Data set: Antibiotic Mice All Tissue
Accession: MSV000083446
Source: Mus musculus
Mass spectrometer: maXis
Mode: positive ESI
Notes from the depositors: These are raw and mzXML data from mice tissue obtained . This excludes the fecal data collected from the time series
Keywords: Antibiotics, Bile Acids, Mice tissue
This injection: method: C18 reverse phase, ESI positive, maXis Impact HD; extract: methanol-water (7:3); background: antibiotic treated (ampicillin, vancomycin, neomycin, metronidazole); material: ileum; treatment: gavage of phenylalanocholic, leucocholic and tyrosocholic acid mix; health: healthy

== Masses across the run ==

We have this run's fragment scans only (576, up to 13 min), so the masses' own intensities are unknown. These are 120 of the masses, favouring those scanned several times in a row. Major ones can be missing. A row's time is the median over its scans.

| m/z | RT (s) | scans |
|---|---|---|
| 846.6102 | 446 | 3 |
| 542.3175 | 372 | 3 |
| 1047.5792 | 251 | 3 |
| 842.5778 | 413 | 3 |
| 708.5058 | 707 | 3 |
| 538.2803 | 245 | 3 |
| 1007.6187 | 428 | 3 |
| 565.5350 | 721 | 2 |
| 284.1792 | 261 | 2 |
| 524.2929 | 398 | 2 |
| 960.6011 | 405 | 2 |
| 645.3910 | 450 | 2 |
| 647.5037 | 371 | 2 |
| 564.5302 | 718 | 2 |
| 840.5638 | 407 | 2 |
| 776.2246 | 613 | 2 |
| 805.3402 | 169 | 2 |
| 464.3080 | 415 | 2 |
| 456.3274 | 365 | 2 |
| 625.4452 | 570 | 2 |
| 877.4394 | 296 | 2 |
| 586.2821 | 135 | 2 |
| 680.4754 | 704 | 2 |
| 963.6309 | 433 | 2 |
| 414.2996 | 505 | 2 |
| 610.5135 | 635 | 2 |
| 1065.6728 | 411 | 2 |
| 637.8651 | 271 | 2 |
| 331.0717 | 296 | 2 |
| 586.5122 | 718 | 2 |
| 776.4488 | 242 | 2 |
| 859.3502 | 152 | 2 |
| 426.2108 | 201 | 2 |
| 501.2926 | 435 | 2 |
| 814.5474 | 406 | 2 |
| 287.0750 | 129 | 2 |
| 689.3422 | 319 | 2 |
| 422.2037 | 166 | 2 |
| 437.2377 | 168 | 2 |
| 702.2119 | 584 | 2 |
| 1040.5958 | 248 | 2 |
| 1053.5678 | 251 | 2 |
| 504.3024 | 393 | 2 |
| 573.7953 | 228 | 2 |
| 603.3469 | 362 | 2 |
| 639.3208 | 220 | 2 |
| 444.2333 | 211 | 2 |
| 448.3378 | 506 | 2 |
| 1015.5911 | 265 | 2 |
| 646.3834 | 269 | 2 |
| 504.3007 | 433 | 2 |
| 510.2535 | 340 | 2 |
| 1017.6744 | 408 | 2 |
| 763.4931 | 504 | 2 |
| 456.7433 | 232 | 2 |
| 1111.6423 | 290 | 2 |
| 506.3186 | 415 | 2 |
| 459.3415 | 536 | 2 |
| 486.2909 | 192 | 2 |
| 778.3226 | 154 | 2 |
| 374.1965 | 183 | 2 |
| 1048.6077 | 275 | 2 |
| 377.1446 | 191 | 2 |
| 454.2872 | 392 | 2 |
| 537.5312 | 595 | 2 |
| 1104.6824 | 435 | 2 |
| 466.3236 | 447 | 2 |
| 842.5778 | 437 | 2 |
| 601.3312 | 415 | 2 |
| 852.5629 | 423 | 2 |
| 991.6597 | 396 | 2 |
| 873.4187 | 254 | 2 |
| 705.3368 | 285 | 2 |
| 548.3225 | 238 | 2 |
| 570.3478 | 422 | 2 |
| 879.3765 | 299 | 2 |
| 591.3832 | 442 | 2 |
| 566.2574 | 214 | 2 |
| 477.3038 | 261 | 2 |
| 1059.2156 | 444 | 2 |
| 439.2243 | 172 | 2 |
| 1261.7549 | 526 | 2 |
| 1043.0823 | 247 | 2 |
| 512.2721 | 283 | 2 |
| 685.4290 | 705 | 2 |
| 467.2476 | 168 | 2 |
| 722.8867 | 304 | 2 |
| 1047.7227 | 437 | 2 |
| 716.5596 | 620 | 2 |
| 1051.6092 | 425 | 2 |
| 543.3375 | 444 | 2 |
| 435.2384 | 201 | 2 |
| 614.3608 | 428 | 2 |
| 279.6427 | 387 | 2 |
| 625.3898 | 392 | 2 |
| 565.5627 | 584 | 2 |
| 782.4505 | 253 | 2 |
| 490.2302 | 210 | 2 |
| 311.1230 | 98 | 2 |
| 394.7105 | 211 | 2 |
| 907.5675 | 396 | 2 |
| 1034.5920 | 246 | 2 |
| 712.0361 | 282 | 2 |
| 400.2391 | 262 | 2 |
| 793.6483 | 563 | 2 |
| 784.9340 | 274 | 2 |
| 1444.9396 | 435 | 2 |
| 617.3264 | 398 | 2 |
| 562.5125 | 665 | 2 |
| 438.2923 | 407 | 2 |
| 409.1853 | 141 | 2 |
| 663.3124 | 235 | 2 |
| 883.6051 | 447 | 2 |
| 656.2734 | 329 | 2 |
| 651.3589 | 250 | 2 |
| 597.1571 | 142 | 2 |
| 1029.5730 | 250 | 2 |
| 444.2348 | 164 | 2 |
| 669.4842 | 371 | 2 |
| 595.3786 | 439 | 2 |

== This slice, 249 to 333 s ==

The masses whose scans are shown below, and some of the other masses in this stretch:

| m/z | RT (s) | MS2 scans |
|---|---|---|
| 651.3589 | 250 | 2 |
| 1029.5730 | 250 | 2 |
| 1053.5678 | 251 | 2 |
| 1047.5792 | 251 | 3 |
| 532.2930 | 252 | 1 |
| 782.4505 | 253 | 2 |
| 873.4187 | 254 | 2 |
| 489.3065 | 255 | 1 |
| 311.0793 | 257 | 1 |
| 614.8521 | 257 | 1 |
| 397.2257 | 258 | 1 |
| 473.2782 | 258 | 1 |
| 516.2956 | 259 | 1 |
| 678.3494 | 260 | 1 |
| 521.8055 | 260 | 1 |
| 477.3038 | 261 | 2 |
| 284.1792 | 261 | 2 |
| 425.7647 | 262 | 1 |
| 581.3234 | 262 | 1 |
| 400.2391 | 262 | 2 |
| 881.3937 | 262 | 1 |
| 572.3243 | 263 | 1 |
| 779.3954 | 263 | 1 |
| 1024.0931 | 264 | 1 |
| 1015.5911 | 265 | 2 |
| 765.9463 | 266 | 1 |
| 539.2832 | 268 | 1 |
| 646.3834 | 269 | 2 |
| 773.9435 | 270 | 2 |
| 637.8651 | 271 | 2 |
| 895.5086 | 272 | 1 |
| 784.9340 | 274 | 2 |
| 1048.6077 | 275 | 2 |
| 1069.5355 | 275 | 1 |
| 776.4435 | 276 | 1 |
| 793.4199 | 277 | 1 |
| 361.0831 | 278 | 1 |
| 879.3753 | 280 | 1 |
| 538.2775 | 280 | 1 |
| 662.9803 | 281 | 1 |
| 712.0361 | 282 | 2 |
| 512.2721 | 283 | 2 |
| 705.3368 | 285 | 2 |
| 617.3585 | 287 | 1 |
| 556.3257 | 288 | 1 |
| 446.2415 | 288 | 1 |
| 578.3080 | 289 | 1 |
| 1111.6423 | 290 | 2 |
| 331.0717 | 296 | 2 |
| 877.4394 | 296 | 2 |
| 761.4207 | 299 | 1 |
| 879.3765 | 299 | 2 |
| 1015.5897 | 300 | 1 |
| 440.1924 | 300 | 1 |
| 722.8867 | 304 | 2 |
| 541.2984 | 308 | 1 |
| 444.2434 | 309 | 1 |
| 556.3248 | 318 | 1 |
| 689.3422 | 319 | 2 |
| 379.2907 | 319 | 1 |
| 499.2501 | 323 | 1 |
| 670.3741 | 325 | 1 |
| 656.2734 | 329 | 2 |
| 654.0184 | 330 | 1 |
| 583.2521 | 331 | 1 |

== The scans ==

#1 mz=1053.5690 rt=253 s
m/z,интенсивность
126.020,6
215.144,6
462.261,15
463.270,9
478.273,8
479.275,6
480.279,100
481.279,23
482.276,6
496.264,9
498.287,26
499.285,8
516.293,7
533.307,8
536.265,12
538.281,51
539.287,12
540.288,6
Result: Tentative composition C52H90N2NaO14S2+.
Annotated peaks:
126.020: C2H8NO3S+

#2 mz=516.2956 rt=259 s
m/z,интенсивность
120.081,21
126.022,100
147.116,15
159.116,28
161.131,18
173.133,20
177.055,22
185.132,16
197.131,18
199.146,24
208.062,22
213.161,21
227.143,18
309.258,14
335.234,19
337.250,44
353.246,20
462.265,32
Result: Level 3: C26H45NO7S | [M+H]+ | taurohyocholic acid or isomer | O=S(=O)(O)CCNC(=O)CCC(C)C1CCC2C3C(O)C(O)C4CC(O)CCC4(C)C3CCC12C.
Annotated peaks:
462.265: C26H40NO4S+ (loss of 3 H2O)
337.250: C24H33O+
335.234: C24H31O+
227.143: C16H19O+
213.161: C16H21+
199.146: C15H19+
197.131: C15H17+
185.132: C14H17+
173.133: C13H17+
161.131: C12H17+
159.116: C12H15+
147.116: C11H15+
126.022: C2H8NO3S+

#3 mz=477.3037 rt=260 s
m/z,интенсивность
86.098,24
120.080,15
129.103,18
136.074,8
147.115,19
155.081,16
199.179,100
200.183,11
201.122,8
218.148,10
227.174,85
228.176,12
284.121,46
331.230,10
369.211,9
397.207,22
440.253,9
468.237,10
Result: By mass alone: 86.098 C5H12N+. Possible markers: 86.098 (leucine or isoleucine immonium). No confident formula. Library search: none.

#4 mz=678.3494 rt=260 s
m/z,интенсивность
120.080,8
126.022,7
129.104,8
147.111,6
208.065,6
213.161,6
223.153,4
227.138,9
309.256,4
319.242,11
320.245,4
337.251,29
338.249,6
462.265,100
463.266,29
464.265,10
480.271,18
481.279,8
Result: [M+H]+ of C32H55NO12S; a weak lead is CC(CCC(=O)NCCS(=O)(=O)O)C1CCC2C3C(O)CC4CC(OC5OC(CO)C(O)C(O)C5O)CCC4(C)C3CC(O)C12C or something close to it.
Annotated peaks:
480.271: C29H38NO5+
462.265: C22H40NO9+
337.251: C24H33O+
309.256: C23H33+
213.161: C16H21+
208.065: C7H14NO4S+
126.022: C2H8NO3S+
120.080: C8H10N+
Chance of each structure for C32H55NO12S [M+H]+:
CC(CCC(=O)NCCS(=O)(=O)O)C1CCC2C3C(O)CC4CC(OC5OC(CO)C(O)C(O)C5O)CCC4(C)C3CC(O)C12C, p=43%
something else, p=57%

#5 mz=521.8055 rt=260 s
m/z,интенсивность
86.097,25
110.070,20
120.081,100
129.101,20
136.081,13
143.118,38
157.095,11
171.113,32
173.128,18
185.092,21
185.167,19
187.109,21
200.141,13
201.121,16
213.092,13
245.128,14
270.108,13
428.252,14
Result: By mass alone: 120.081 C8H10N+, 86.097 C5H12N+. Possible markers: 120.081 (phenylalanine immonium), 86.097 (leucine or isoleucine immonium). No confident formula. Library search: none.

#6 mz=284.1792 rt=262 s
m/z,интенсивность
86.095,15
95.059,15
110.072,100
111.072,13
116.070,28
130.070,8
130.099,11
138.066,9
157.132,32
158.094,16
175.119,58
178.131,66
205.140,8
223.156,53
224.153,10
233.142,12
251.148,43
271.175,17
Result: By mass alone: 86.095 C5H12N+. Possible markers: 86.095 (leucine or isoleucine immonium). No confident formula. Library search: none.

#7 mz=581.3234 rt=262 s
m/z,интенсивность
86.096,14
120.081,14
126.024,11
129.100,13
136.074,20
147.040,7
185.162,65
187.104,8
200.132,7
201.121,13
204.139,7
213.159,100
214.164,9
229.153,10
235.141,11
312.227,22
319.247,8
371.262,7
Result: By mass alone: 120.081 C8H10N+, 86.096 C5H12N+. No confident formula. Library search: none.

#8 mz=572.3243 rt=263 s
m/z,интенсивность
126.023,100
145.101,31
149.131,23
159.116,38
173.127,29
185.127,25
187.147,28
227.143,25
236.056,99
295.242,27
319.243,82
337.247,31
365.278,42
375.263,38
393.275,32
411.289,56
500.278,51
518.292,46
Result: Tentative composition C29H50NO8S+.
Annotated peaks:
518.292: C29H44NO5S+ (loss of 3 H2O)
393.275: C27H37O2+
375.263: C27H35O+
319.243: C21H35S+
227.143: C16H19O+
187.147: C14H19+
159.116: C12H15+
149.131: C11H17+
145.101: C11H13+
126.023: C2H8NO3S+

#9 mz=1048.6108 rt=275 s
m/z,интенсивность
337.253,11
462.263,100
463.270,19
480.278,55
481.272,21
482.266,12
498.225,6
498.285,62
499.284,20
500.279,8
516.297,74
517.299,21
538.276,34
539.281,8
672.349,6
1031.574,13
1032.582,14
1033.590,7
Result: [2M+NH4]+ of C26H45NO7S; probably Taurocholic acid, CC(CCC(=O)NCCS(=O)(=O)O)C1CCC2C3C(O)CC4CC(O)CCC4(C)C3CC(O)C12C or a near isomer. This ion alone may not settle the call.
Annotated peaks:
1032.582: C51H90N3O14S2+ (loss of CH4)

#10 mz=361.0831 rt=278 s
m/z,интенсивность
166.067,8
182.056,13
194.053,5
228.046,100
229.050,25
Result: Ion C17H17N2O5S+, likely [M+H]+ of C17H16N2O5S; structure open.
Annotated peaks:
228.046: C13H10NOS+
166.067: C9H12NS+

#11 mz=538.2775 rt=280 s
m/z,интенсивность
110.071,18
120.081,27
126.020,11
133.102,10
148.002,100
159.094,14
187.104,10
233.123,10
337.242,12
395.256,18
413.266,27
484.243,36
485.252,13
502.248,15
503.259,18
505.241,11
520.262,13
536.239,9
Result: Appears at about the same time as scan 9, and together they fit one molecule, C26H45NO7S, as [2M+NH4]+ there and [M+Na]+ here. The ion is then C26H45NNaO7S+.
Annotated peaks:
133.102: C10H13+
126.020: C5H4NO3+
120.081: C8H10N+
Chance of each structure for C26H45NO7S [M+Na]+:
taurohyocholic acid, CC(CCC(=O)NCCS(=O)(=O)O)C1CCC2C3C(O)C(O)C4CC(O)CCC4(C)C3CCC12C, p=10%
Taurocholic acid, CC(CCC(=O)NCCS(=O)(=O)O)C1CCC2C3C(O)CC4CC(O)CCC4(C)C3CC(O)C12C, p=5%
CC(CCC(=O)NCCS(=O)(=O)O)C1CCC2C3(O)CCC4CC(O)CCC4(C)C3CC(O)C12C, p=4%
CC(CCC(=O)NCCS(=O)(=O)O)C1CCC2C3CC(O)C4CC(O)CCC4(C)C3CC(O)C12C, p=3%
something else, p=78%

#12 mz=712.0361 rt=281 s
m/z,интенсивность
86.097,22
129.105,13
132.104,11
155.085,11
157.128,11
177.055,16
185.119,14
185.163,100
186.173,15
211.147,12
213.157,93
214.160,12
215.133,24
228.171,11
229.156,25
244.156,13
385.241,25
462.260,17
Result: By mass alone: 155.085 C12H11+, 86.097 C5H12N+. Possible markers: 86.097 (leucine or isoleucine immonium). No confident formula. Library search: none.

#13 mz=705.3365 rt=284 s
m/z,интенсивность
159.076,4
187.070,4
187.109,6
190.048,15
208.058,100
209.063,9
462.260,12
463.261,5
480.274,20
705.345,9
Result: Formula candidates: C36H53N2O10S+, score 0.16. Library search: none.

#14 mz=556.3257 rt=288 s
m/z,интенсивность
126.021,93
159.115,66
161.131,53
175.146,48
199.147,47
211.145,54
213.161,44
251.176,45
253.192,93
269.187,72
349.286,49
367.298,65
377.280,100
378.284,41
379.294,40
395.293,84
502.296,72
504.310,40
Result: Composition C29H50NO7S+; not identified further.
Annotated peaks:
502.296: C29H44NO4S+ (loss of 3 H2O)
377.280: C27H37O+
367.298: C26H39O+
349.286: C26H37+
269.187: C19H25O+
253.192: C19H25+
251.176: C19H23+
199.147: C15H19+
161.131: C12H17+
159.115: C12H15+
126.021: C2H8NO3S+

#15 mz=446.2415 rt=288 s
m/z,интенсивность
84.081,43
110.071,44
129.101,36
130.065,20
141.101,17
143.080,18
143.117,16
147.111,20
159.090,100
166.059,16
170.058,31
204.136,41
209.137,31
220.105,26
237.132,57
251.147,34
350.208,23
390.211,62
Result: By mass alone: 147.111 C6H15N2O2+, 130.065 C9H8N+, 84.081 C5H10N+. Possible markers: 130.065 (indole methylene), 84.081 (lysine or pipecolate immonium). No confident formula. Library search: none.

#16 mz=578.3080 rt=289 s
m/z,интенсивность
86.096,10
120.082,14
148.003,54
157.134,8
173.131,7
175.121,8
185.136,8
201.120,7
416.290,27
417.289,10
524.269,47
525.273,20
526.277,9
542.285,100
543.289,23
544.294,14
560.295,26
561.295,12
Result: Tentative composition C29H49NNaO7S+.
Annotated peaks:
560.295: C29H47NNaO6S+ (loss of H2O)
185.136: C11H21S+
120.082: C5H14NS+
86.096: C5H12N+

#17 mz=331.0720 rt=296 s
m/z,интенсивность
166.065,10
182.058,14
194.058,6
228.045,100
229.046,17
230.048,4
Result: Tentative composition C16H15N2O4S+.
Annotated peaks:
194.058: C13H8NO+
182.058: C12H8NO+
166.065: C12H8N+

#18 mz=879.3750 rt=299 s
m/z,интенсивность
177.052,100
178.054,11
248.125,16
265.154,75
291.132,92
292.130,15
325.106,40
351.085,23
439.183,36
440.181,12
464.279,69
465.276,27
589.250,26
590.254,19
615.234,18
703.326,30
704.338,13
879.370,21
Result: Ion C48H55N4O12+, likely [M+H]+ of C48H54N4O12; structure open.
Annotated peaks:
879.370: precursor
265.154: C14H21N2O3+
248.125: C9H18N3O5+
Chance of each structure for C48H54N4O12 [M+H]+:
COc1cc(C=CC(=O)NCCCCNC(=O)C=Cc2cc(OC)c3c(c2)C(C(=O)NCCCCNC(=O)C=Cc2ccc(O)c(OC)c2)C(c2ccc(O)c(OC)c2)O3)ccc1O (in silico), p=12%
something else, p=88%

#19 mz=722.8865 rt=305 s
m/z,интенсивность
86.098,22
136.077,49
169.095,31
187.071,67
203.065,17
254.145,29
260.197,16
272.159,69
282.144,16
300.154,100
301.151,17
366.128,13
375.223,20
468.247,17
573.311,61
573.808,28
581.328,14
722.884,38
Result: By mass alone: 86.098 C5H12N+. Possible markers: 86.098 (leucine or isoleucine immonium). No confident formula. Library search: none.

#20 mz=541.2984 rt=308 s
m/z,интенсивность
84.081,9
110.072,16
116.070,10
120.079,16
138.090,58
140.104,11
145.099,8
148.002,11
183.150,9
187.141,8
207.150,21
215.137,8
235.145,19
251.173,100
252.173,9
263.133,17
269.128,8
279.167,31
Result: By mass alone: 116.070 C5H10NO2+, 84.081 C5H10N+. No confident formula. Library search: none.

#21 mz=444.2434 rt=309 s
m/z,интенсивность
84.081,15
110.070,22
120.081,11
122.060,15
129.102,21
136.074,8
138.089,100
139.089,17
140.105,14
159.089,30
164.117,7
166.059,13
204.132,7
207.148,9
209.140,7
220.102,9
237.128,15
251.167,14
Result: By mass alone: 120.081 C8H10N+, 84.081 C5H10N+. No confident formula. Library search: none.

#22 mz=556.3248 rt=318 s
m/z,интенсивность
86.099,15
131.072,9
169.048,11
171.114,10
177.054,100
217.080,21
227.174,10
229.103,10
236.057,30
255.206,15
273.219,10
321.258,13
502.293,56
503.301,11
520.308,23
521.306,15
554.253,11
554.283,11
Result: Losses from the precursor: 2 H2O to 520.308, 3 H2O to 502.293. No confident formula. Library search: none.

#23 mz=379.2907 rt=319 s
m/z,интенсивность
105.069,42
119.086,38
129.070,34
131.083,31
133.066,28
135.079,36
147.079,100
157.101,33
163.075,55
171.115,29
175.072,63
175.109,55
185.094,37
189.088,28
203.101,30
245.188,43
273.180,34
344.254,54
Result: Losses from the precursor: H2O + NH3 to 344.254. By mass alone: 157.101 C12H13+, 129.070 C10H9+, 119.086 C9H11+. No confident formula. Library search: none.

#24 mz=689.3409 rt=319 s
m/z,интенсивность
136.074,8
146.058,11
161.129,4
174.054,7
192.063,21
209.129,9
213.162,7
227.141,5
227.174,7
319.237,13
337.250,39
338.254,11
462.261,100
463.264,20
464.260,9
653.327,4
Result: Tentative composition C36H53N2O9S+.
Annotated peaks:
653.327: C36H49N2O7S+ (loss of 2 H2O)
462.261: C29H36NO4+
319.237: C19H31N2O2+
227.174: C12H23N2O2+
213.162: C16H21+
209.129: C11H17N2O2+
174.054: C10H8NO2+
161.129: C7H17N2O2+
146.058: C9H8NO+
Chance of each structure for C36H52N2O9S [M+H]+:
CC(CCC(=O)NCCS(=O)(=O)O)C1CCC2C3C(O)CC4CC(OC(=O)CC5C(=O)Nc6ccccc65)CCC4(C)C3CC(O)C12C (in silico), p=16%
something else, p=84%

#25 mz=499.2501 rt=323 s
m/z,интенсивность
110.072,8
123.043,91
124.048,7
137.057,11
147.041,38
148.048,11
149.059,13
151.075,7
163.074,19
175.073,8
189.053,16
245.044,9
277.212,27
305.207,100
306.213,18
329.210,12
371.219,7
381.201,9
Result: Ion C25H39O10+, likely [M+H]+ of C25H38O10; structure open. Much of the strong signal is not assigned to this ion.

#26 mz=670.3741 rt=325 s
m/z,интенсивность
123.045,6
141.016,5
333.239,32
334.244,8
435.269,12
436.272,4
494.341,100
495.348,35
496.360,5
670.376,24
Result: Tentative composition C34H56NO12+.
Annotated peaks:
670.376: precursor
496.360: C28H50NO6+
435.269: C25H39O6+
333.239: C21H33O3+
141.016: C6H5O4+
123.045: C7H7O2+

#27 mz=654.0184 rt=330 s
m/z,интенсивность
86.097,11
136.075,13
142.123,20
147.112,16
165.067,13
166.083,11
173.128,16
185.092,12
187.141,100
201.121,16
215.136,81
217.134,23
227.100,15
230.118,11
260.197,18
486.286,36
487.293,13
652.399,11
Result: By mass alone: 86.097 C5H12N+. No confident formula. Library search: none.

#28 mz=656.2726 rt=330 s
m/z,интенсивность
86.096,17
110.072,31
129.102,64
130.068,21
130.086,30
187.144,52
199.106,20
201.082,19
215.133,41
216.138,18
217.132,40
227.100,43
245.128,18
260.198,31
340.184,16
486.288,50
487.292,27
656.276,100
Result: By mass alone: 86.096 C5H12N+. Possible markers: 86.096 (leucine or isoleucine immonium). No confident formula. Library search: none.

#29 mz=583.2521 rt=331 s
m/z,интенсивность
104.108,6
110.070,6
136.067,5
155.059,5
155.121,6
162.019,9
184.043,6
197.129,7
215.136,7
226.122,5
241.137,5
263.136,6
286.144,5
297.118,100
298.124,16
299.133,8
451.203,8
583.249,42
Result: Tentative composition C33H35N4O6+.
Annotated peaks:
583.249: precursor
299.133: C12H19N4O5+
297.118: C12H17N4O5+
286.144: C17H20NO3+
241.137: C8H21N2O6+
226.122: C15H16NO+
197.129: C10H17N2O2+
155.059: C10H7N2+
110.070: C5H8N3+
104.108: C5H14NO+

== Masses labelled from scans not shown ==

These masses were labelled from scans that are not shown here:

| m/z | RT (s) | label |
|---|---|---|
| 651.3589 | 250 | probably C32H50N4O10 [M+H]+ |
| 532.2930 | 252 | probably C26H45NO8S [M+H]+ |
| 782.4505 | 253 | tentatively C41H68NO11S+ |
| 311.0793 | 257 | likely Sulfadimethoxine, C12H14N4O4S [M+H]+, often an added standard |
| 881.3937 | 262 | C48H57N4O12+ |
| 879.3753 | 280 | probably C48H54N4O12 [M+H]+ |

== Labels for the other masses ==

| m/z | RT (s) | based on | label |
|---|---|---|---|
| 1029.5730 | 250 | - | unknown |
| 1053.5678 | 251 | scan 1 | tentatively C52H90N2NaO14S2+ |
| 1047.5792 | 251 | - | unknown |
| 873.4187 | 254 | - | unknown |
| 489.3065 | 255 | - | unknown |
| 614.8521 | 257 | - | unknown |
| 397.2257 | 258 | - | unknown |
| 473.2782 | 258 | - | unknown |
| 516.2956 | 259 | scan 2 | tentatively taurohyocholic acid or an isomer, C26H45NO7S [M+H]+ |
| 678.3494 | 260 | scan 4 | tentatively CC(CCC(=O)NCCS(=O)(=O)O)C1CCC2C3C(O)CC4CC(OC5OC(CO)C(O)C(O)C5O)CCC4(C)C3CC(O)C12C or an isomer, C32H55NO12S [M+H]+ |
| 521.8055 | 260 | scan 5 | unknown |
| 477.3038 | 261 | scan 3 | unknown |
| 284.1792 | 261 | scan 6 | unknown |
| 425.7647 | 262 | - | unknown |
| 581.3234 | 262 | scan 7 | unknown |
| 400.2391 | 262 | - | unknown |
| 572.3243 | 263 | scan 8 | tentatively C29H50NO8S+ |
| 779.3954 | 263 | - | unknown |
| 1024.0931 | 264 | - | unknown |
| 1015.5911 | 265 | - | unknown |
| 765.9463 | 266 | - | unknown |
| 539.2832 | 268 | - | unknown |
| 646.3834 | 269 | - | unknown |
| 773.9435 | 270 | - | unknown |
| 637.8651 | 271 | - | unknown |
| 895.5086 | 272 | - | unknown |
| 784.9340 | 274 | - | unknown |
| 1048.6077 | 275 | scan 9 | likely Taurocholic acid or an isomer, C26H45NO7S [2M+NH4]+ |
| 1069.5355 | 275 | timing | probably [2M+K]+ of the molecule that gives 1048.6077 (likely Taurocholic acid or an isomer) |
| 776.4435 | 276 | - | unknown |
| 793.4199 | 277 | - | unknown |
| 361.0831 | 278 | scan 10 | probably C17H16N2O5S [M+H]+ |
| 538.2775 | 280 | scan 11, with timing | probably [M+Na]+ of the molecule that gives 1048.6077 (likely Taurocholic acid or an isomer) |
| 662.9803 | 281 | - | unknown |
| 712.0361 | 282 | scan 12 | unknown |
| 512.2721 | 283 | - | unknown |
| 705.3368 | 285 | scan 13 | unknown |
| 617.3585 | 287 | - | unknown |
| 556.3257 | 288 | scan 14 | C29H50NO7S+ |
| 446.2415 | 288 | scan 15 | unknown |
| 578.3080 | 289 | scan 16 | tentatively C29H49NNaO7S+ |
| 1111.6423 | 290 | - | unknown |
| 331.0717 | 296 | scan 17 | tentatively C16H15N2O4S+ |
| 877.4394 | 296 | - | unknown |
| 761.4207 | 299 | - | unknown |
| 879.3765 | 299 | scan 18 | probably C48H54N4O12 [M+H]+ |
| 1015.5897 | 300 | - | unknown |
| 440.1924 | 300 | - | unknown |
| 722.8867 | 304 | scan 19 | unknown |
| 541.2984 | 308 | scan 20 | unknown |
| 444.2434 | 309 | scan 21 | unknown |
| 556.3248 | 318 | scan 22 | unknown |
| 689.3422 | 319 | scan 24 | tentatively C36H53N2O9S+ |
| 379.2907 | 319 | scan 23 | unknown |
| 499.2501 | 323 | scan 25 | probably C25H38O10 [M+H]+ (the spectrum may be mixed) |
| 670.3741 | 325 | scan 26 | tentatively C34H56NO12+ |
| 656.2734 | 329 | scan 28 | unknown |
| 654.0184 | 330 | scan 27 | unknown |
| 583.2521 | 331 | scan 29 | tentatively C33H35N4O6+ |

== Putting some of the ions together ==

- At 275 s, 3 masses probably come from one molecule, likely Taurocholic acid or an isomer (C26H45NO7S): 1048.6077 [2M+NH4]+, 538.2775 [M+Na]+ and 1069.5355 [2M+K]+.